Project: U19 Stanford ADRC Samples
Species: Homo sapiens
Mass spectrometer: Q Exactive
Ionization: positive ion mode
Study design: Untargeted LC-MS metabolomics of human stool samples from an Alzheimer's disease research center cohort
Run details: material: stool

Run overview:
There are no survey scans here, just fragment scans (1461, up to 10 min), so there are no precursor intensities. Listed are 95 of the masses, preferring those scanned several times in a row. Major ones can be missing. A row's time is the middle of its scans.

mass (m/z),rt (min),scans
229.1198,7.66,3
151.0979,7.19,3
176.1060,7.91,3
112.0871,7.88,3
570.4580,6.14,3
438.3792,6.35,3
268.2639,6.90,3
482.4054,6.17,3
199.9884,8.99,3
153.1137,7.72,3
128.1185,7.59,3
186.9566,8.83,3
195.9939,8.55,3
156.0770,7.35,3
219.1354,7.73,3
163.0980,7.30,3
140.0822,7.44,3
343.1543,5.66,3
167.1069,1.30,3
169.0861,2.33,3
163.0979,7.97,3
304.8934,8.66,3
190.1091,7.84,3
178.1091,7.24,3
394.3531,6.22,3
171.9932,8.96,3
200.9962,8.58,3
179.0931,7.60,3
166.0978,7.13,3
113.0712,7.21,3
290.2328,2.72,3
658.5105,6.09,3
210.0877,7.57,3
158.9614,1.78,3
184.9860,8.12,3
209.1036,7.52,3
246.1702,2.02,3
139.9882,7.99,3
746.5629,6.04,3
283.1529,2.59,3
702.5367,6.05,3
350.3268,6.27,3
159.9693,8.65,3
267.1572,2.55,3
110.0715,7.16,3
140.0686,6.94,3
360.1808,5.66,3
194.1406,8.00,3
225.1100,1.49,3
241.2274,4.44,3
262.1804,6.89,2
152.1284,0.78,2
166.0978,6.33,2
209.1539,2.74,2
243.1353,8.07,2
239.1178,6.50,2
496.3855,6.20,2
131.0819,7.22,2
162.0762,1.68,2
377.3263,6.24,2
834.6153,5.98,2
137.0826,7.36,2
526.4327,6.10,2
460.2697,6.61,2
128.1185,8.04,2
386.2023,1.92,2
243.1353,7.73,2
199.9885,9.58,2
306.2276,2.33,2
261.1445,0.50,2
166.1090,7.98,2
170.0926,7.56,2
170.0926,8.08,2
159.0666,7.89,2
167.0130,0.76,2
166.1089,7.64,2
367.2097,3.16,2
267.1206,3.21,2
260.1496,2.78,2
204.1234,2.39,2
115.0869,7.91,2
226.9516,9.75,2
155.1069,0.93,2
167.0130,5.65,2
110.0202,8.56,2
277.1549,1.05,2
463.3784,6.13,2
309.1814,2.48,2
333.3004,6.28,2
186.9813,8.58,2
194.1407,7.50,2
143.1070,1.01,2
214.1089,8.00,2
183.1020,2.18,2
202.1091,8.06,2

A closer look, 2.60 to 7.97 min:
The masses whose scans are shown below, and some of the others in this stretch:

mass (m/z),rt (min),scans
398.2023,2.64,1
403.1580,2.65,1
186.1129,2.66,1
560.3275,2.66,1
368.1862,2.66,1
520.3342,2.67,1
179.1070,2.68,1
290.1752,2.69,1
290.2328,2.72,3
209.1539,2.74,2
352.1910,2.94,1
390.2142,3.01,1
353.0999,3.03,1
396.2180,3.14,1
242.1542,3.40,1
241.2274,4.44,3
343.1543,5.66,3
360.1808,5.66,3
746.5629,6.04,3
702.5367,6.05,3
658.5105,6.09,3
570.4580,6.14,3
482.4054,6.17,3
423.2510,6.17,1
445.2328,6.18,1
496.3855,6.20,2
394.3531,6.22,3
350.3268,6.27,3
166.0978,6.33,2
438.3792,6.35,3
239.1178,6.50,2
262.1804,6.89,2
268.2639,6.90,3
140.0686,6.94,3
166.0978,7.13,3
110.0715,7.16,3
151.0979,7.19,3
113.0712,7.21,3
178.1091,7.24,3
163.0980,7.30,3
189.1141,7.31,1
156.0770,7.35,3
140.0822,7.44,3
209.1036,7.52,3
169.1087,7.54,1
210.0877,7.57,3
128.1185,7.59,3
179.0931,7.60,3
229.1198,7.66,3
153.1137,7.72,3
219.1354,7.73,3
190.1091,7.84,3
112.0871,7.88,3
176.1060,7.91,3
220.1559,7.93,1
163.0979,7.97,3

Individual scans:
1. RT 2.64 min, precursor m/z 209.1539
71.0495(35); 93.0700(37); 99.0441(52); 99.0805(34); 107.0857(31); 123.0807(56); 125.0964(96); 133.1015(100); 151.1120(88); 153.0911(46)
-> The ion is C13H21O2+. Estimated probability 1.00.
Peak assignments: m/z 71.0495 C4H7O+ (loss of C9H14O); m/z 93.0700 C7H9+ (loss of C6H12O2); m/z 99.0441 C5H7O2+ (loss of C8H14); m/z 99.0805 C6H11O+ (loss of C7H10O); m/z 107.0857 C8H11+ (loss of C5H10O2); m/z 123.0807 C8H11O+ (loss of C5H10O); m/z 125.0964 C8H13O+ (loss of C5H8O); m/z 133.1015 C10H13+ (loss of C3H8O2); m/z 151.1120 C10H15O+ (loss of C3H6O); m/z 153.0911 C9H13O2+ (loss of C4H8)

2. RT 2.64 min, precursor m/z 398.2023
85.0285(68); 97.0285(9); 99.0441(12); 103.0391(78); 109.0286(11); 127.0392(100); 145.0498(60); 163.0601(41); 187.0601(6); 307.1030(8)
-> C16H32NO10+; most likely C16H28O10 as [M+NH4]+. No structure assigned. Estimated probability 0.99.
Possible structures for C16H28O10 [M+NH4]+ (probability): CCC(C)OC1OC(COC(=O)CC(C)(O)CC(=O)O)C(O)C(O)C1O (in silico): 0.09; CCCCOC1OC(COC(=O)CC(C)(O)CC(=O)O)C(O)C(O)C1O (in silico): 0.04; CC(C)COC1OC(COC(=O)CC(C)(O)CC(=O)O)C(O)C(O)C1O (in silico): 0.03; something else: 0.84
Peak assignments: m/z 85.0285 C4H5O2+; m/z 97.0285 C5H5O2+; m/z 99.0441 C5H7O2+; m/z 103.0391 C4H7O3+; m/z 109.0286 C6H5O2+; m/z 127.0392 C6H7O3+; m/z 145.0498 C6H9O4+; m/z 163.0601 C6H11O5+; m/z 187.0601 C8H11O5+

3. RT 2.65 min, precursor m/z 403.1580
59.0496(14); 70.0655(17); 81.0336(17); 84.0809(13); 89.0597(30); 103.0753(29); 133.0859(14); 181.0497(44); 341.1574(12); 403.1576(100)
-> Comes out with scan 2, and together they fit one molecule, C16H28O10, as [M+NH4]+ there and [M+Na]+ here. Going by this scan only: Fragments with one fitting formula: 133.0859 C6H13O3+, 103.0753 C5H11O2+, 89.0597 C4H9O2+, 84.0809 C5H10N+, 81.0336 C5H5O+, 70.0655 C4H8N+, 59.0496 C3H7O+.

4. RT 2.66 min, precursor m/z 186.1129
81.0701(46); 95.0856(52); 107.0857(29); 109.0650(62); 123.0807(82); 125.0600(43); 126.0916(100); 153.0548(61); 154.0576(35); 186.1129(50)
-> The ion is C9H16NO3+. Estimated probability 1.00.
Peak assignments: m/z 81.0701 C6H9+ (loss of C3H7NO3); m/z 95.0856 C7H11+ (loss of C2H5NO3); m/z 107.0857 C8H11+ (loss of CH5NO3); m/z 109.0650 C7H9O+ (loss of C2H7NO2); m/z 123.0807 C8H11O+ (loss of CH5NO2); m/z 125.0600 C7H9O2+ (loss of C2H7NO); m/z 186.1129 C9H16NO3+ precursor

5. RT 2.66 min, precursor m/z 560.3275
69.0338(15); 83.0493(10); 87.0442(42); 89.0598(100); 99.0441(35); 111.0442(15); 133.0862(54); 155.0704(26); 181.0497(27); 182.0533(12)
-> C24H50NO13+; most likely C24H46O13 as [M+NH4]+. No structure assigned. Estimated probability 0.96.
Peak assignments: m/z 69.0338 C4H5O+; m/z 83.0493 C5H7O+; m/z 87.0442 C4H7O2+; m/z 89.0598 C4H9O2+; m/z 99.0441 C5H7O2+; m/z 111.0442 C6H7O2+; m/z 133.0862 C6H13O3+; m/z 155.0704 C8H11O3+; m/z 181.0497 C9H9O4+

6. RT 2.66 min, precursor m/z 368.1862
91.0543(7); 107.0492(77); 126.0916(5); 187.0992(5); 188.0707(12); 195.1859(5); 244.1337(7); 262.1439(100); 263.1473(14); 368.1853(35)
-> Tentative composition C22H26NO4+. Estimated probability 0.86.
Peak assignments: m/z 91.0543 C7H7+; m/z 107.0492 C7H7O+; m/z 126.0916 C7H12NO+; m/z 188.0707 C11H10NO2+ (loss of C11H16O2); m/z 244.1337 C15H18NO2+ (loss of C7H8O2); m/z 262.1439 C15H20NO3+ (loss of C7H6O); m/z 368.1853 C22H26NO4+ precursor

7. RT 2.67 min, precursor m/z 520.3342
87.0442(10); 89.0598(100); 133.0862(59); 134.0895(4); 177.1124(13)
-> Neutral formula C22H46O12 ([M+NH4]+); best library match undecaethylene glycol, SMILES C(COCCOCCO)OCCOCCOCCOCCOCCOCCOCCOCCO. Regioisomers cannot be ruled out by MS2.
Peak assignments: m/z 87.0442 C4H7O2+; m/z 89.0598 C4H9O2+ from *CCOCCO; m/z 133.0862 C6H13O3+ from *CCOCCOCCO; m/z 177.1124 C8H17O4+ from *CCOCCOCCOCCO

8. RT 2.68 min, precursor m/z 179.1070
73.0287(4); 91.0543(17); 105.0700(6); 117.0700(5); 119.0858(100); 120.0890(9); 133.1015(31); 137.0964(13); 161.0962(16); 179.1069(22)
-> The ion is C11H15O2+. Estimated probability 1.00.
Peak assignments: m/z 73.0287 C3H5O2+ (loss of C8H10); m/z 91.0543 C7H7+ (loss of C4H8O2); m/z 105.0700 C8H9+ (loss of C3H6O2); m/z 117.0700 C9H9+ (loss of C2H6O2); m/z 119.0858 C9H11+ (loss of C2H4O2); m/z 133.1015 C10H13+ (loss of CH2O2); m/z 137.0964 C9H13O+ (loss of C2H2O); m/z 161.0962 C11H13O+ (loss of H2O); m/z 179.1069 C11H15O2+ precursor

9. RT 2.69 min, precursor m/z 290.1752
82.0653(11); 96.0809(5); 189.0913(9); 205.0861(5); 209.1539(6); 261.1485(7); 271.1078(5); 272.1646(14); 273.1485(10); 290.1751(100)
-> The ion is C17H24NO3+. Estimated probability 1.00.
Peak assignments: m/z 82.0653 C5H8N+; m/z 96.0809 C6H10N+ (loss of C11H14O3); m/z 189.0913 C12H13O2+ (loss of C5H11NO); m/z 205.0861 C12H13O3+ (loss of C5H11N); m/z 209.1539 C13H21O2+ (loss of C4H3NO); m/z 261.1485 C16H21O3+ (loss of CH3N); m/z 272.1646 C17H22NO2+ (loss of H2O); m/z 273.1485 C17H21O3+ (loss of NH3); m/z 290.1751 C17H24NO3+ precursor

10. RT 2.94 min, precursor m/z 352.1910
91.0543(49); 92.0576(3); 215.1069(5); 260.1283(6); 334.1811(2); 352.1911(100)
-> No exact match. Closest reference: donepezil, COc1cc2c(cc1OC)C(=O)C(CC1CCN(Cc3ccccc3)CC1)C2 ([M+H]+ 380.2220), shifted by -28.0313 (-C2H4). That gives C22H25NO3 ([M+H]+). The formula is firmer than the structure.
Peak assignments: m/z 91.0543 C7H7+; m/z 215.1069 C14H15O2+ (loss of C8H11NO); m/z 260.1283 C15H18NO3+ (loss of C7H8); m/z 334.1811 C22H24NO2+ (loss of H2O); m/z 352.1911 C22H26NO3+ precursor

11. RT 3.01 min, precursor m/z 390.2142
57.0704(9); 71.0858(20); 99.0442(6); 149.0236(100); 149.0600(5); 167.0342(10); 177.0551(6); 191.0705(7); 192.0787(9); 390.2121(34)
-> Tentative composition C19H28N5O4+. Estimated probability 0.51.
Peak assignments: m/z 57.0704 C4H9+; m/z 71.0858 C5H11+; m/z 99.0442 C5H7O2+; m/z 149.0236 C8H5O3+; m/z 149.0600 C9H9O2+; m/z 167.0342 C8H7O4+; m/z 177.0551 C10H9O3+; m/z 191.0705 C11H11O3+ (loss of C8H17N5O); m/z 390.2121 C19H28N5O4+ precursor

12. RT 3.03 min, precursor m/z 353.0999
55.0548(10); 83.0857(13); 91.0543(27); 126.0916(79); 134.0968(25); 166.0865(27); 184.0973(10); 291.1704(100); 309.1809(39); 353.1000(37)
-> The ion is C18H18NaO6+. This ion alone may not settle the call. Some main peaks are unassigned, so the spectrum may be mixed.

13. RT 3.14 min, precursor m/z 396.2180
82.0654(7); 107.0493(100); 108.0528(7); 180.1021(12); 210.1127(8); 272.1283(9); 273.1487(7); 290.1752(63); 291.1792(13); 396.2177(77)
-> The ion is C24H30NO4+. Estimated probability 0.98.
Peak assignments: m/z 82.0654 C5H8N+; m/z 107.0493 C7H7O+; m/z 180.1021 C10H14NO2+; m/z 210.1127 C11H16NO3+ (loss of C13H14O); m/z 272.1283 C16H18NO3+ (loss of C8H12O); m/z 273.1487 C17H21O3+ (loss of C7H9NO); m/z 290.1752 C17H24NO3+ (loss of C7H6O); m/z 396.2177 C24H30NO4+ precursor

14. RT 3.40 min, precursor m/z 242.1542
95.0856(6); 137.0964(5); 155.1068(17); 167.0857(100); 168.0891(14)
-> The ion is C16H20NO+. Estimated probability 0.97. Class: Benzene and substituted derivatives.
Peak assignments: m/z 95.0856 C7H11+ (loss of C9H9NO); m/z 137.0964 C9H13O+ (loss of C7H7N); m/z 167.0857 C13H11+ (loss of C3H9NO)

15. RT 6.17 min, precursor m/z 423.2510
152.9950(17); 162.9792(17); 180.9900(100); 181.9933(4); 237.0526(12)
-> Likely dibutyl 2-dibutoxyphosphorylbutanedioate, CCCCOC(=O)CC(C(=O)OCCCC)P(=O)(OCCCC)OCCCC (C20H39O7P, [M+H]+). Estimated probability 0.75.
Possible structures for C20H39O7P [M+H]+ (probability): dibutyl 2-dibutoxyphosphorylbutanedioate, CCCCOC(=O)CC(C(=O)OCCCC)P(=O)(OCCCC)OCCCC: 0.75; something else: 0.25
Peak assignments: m/z 152.9950 C3H6O5P+; m/z 162.9792 C4H4O5P+; m/z 180.9900 C4H6O6P+; m/z 237.0526 C8H14O6P+ (loss of C12H26O)

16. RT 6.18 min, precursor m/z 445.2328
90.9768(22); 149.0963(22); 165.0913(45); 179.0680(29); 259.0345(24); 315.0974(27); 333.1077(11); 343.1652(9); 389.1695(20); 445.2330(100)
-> Elutes with scan 15, and the two masses fit one molecule, C20H39O7P, as [M+H]+ there and [M+Na]+ here. The ion is then C20H39NaO7P+.
Possible structures for C20H39O7P [M+Na]+ (probability): dibutyl 2-dibutoxyphosphorylbutanedioate, CCCCOC(=O)CC(C(=O)OCCCC)P(=O)(OCCCC)OCCCC: 0.35; CC(C)COC(=O)CC(C(=O)OCC(C)C)P(=O)(OCC(C)C)OCC(C)C (in silico): 0.04; something else: 0.61
Peak assignments: m/z 149.0963 C10H13O+; m/z 165.0913 C10H13O2+; m/z 179.0680 C8H12NaO3+; m/z 259.0345 C8H13NaO6P+ (loss of C12H26O); m/z 315.0974 C12H21NaO6P+ (loss of C8H18O); m/z 333.1077 C12H23NaO7P+ (loss of C8H16); m/z 343.1652 C15H29NaO5P+ (loss of C5H10O2); m/z 389.1695 C16H31NaO7P+ (loss of C4H8); m/z 445.2330 C20H39NaO7P+ precursor

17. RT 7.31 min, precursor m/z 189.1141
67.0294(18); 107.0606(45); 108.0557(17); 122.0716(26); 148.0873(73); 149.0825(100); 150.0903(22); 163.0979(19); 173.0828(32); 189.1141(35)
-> Tentative composition C10H13N4+. Estimated probability 0.69.
Peak assignments: m/z 67.0294 C3H3N2+ (loss of C7H10N2); m/z 107.0606 C6H7N2+ (loss of C4H6N2); m/z 108.0557 C5H6N3+ (loss of C5H7N); m/z 122.0716 C6H8N3+ (loss of C4H5N); m/z 148.0873 C8H10N3+ (loss of C2H3N); m/z 149.0825 C7H9N4+ (loss of C3H4); m/z 163.0979 C8H11N4+ (loss of C2H2); m/z 173.0828 C9H9N4+ (loss of CH4); m/z 189.1141 C10H13N4+ precursor

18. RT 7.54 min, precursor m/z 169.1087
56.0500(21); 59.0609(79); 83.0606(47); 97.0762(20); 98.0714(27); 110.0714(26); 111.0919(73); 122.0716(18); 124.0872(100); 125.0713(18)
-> The ion is C7H13N4O+. Estimated probability 0.96.
Peak assignments: m/z 56.0500 C3H6N+ (loss of C4H7N3O); m/z 59.0609 C2H7N2+ (loss of C5H6N2O); m/z 83.0606 C4H7N2+ (loss of C3H6N2O); m/z 97.0762 C5H9N2+ (loss of C2H4N2O); m/z 98.0714 C4H8N3+ (loss of C3H5NO); m/z 110.0714 C5H8N3+ (loss of C2H5NO); m/z 111.0919 C6H11N2+ (loss of CH2N2O); m/z 122.0716 C6H8N3+ (loss of CH5NO); m/z 124.0872 C6H10N3+ (loss of CH3NO); m/z 125.0713 C6H9N2O+ (loss of CH4N2)

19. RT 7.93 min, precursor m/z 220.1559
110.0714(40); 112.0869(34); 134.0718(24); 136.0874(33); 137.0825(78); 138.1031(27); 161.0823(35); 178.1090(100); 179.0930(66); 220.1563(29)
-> The ion is C11H18N5+. This ion alone may not settle the call. Estimated probability 0.98.
Peak assignments: m/z 110.0714 C5H8N3+ (loss of C6H10N2); m/z 112.0869 C5H10N3+ (loss of C6H8N2); m/z 134.0718 C7H8N3+ (loss of C4H10N2); m/z 136.0874 C7H10N3+ (loss of C4H8N2); m/z 137.0825 C6H9N4+ (loss of C5H9N); m/z 138.1031 C7H12N3+ (loss of C4H6N2); m/z 161.0823 C8H9N4+ (loss of C3H9N); m/z 178.1090 C8H12N5+ (loss of C3H6); m/z 220.1563 C11H18N5+ precursor

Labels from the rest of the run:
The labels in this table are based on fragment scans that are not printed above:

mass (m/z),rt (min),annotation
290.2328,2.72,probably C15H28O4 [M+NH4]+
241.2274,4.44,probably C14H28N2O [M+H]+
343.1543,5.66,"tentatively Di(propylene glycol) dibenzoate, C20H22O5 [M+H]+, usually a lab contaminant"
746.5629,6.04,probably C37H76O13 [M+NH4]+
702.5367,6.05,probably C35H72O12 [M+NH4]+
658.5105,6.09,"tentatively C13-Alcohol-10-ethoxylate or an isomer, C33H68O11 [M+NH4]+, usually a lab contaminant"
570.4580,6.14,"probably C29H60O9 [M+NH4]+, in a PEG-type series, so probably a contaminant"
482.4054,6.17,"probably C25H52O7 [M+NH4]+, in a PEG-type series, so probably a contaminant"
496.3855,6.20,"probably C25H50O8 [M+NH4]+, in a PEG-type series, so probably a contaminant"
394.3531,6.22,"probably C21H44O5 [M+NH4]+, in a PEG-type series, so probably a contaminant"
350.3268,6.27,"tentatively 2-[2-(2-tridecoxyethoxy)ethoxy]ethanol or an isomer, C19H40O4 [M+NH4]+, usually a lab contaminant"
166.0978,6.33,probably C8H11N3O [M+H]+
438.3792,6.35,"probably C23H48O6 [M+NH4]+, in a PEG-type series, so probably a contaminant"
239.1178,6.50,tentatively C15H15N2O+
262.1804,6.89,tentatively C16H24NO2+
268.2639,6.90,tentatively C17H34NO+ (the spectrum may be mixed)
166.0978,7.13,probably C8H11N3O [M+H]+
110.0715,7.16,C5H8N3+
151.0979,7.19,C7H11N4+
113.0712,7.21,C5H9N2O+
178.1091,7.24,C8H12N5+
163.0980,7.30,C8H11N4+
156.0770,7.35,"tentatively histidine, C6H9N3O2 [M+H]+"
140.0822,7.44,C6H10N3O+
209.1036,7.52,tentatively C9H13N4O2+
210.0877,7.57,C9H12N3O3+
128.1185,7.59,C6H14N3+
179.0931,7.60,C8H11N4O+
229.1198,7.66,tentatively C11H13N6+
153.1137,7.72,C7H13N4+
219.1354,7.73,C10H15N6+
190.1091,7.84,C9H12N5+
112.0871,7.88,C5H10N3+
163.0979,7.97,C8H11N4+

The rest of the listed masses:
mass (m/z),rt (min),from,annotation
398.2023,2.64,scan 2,probably C16H28O10 [M+NH4]+
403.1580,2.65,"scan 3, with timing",probably [M+Na]+ of the molecule that gives 398.2023 (C16H28O10)
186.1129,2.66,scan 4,C9H16NO3+
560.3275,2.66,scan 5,"probably C24H46O13 [M+NH4]+, in a PEG-type series, so probably a contaminant"
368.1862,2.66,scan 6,tentatively C22H26NO4+
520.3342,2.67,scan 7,"putatively undecaethylene glycol, C22H46O12 [M+NH4]+, usually a lab contaminant"
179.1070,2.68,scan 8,C11H15O2+
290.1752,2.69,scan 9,C17H24NO3+
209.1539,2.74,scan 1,C13H21O2+
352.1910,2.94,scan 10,probably C22H25NO3 [M+H]+
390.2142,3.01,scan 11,tentatively C19H28N5O4+
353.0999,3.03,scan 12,probably C18H18NaO6+ (the spectrum may be mixed)
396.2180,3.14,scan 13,C24H30NO4+
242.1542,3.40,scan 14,C16H20NO+
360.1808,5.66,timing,"probably [M+NH4]+ of the molecule that gives 343.1543 (tentatively Di(propylene glycol) dibenzoate), usually a lab contaminant"
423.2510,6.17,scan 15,"likely dibutyl 2-dibutoxyphosphorylbutanedioate, C20H39O7P [M+H]+, usually a lab contaminant"
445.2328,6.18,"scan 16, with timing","probably [M+Na]+ of the molecule that gives 423.2510 (likely dibutyl 2-dibutoxyphosphorylbutanedioate), usually a lab contaminant"
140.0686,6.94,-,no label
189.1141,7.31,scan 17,tentatively C10H13N4+
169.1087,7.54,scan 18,C7H13N4O+
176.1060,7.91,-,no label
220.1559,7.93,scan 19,probably C11H18N5+

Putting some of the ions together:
- At 2.64 min, 2 masses probably come from one molecule, C16H28O10: 398.2023 [M+NH4]+ and 403.1580 [M+Na]+.
- At 5.66 min, 2 masses probably come from one molecule, tentatively Di(propylene glycol) dibenzoate (C20H22O5), usually a lab contaminant: 343.1543 [M+H]+ and 360.1808 [M+NH4]+.
- At 6.17 min, 2 masses probably come from one molecule, likely dibutyl 2-dibutoxyphosphorylbutanedioate (C20H39O7P), usually a lab contaminant: 423.2510 [M+H]+ and 445.2328 [M+Na]+.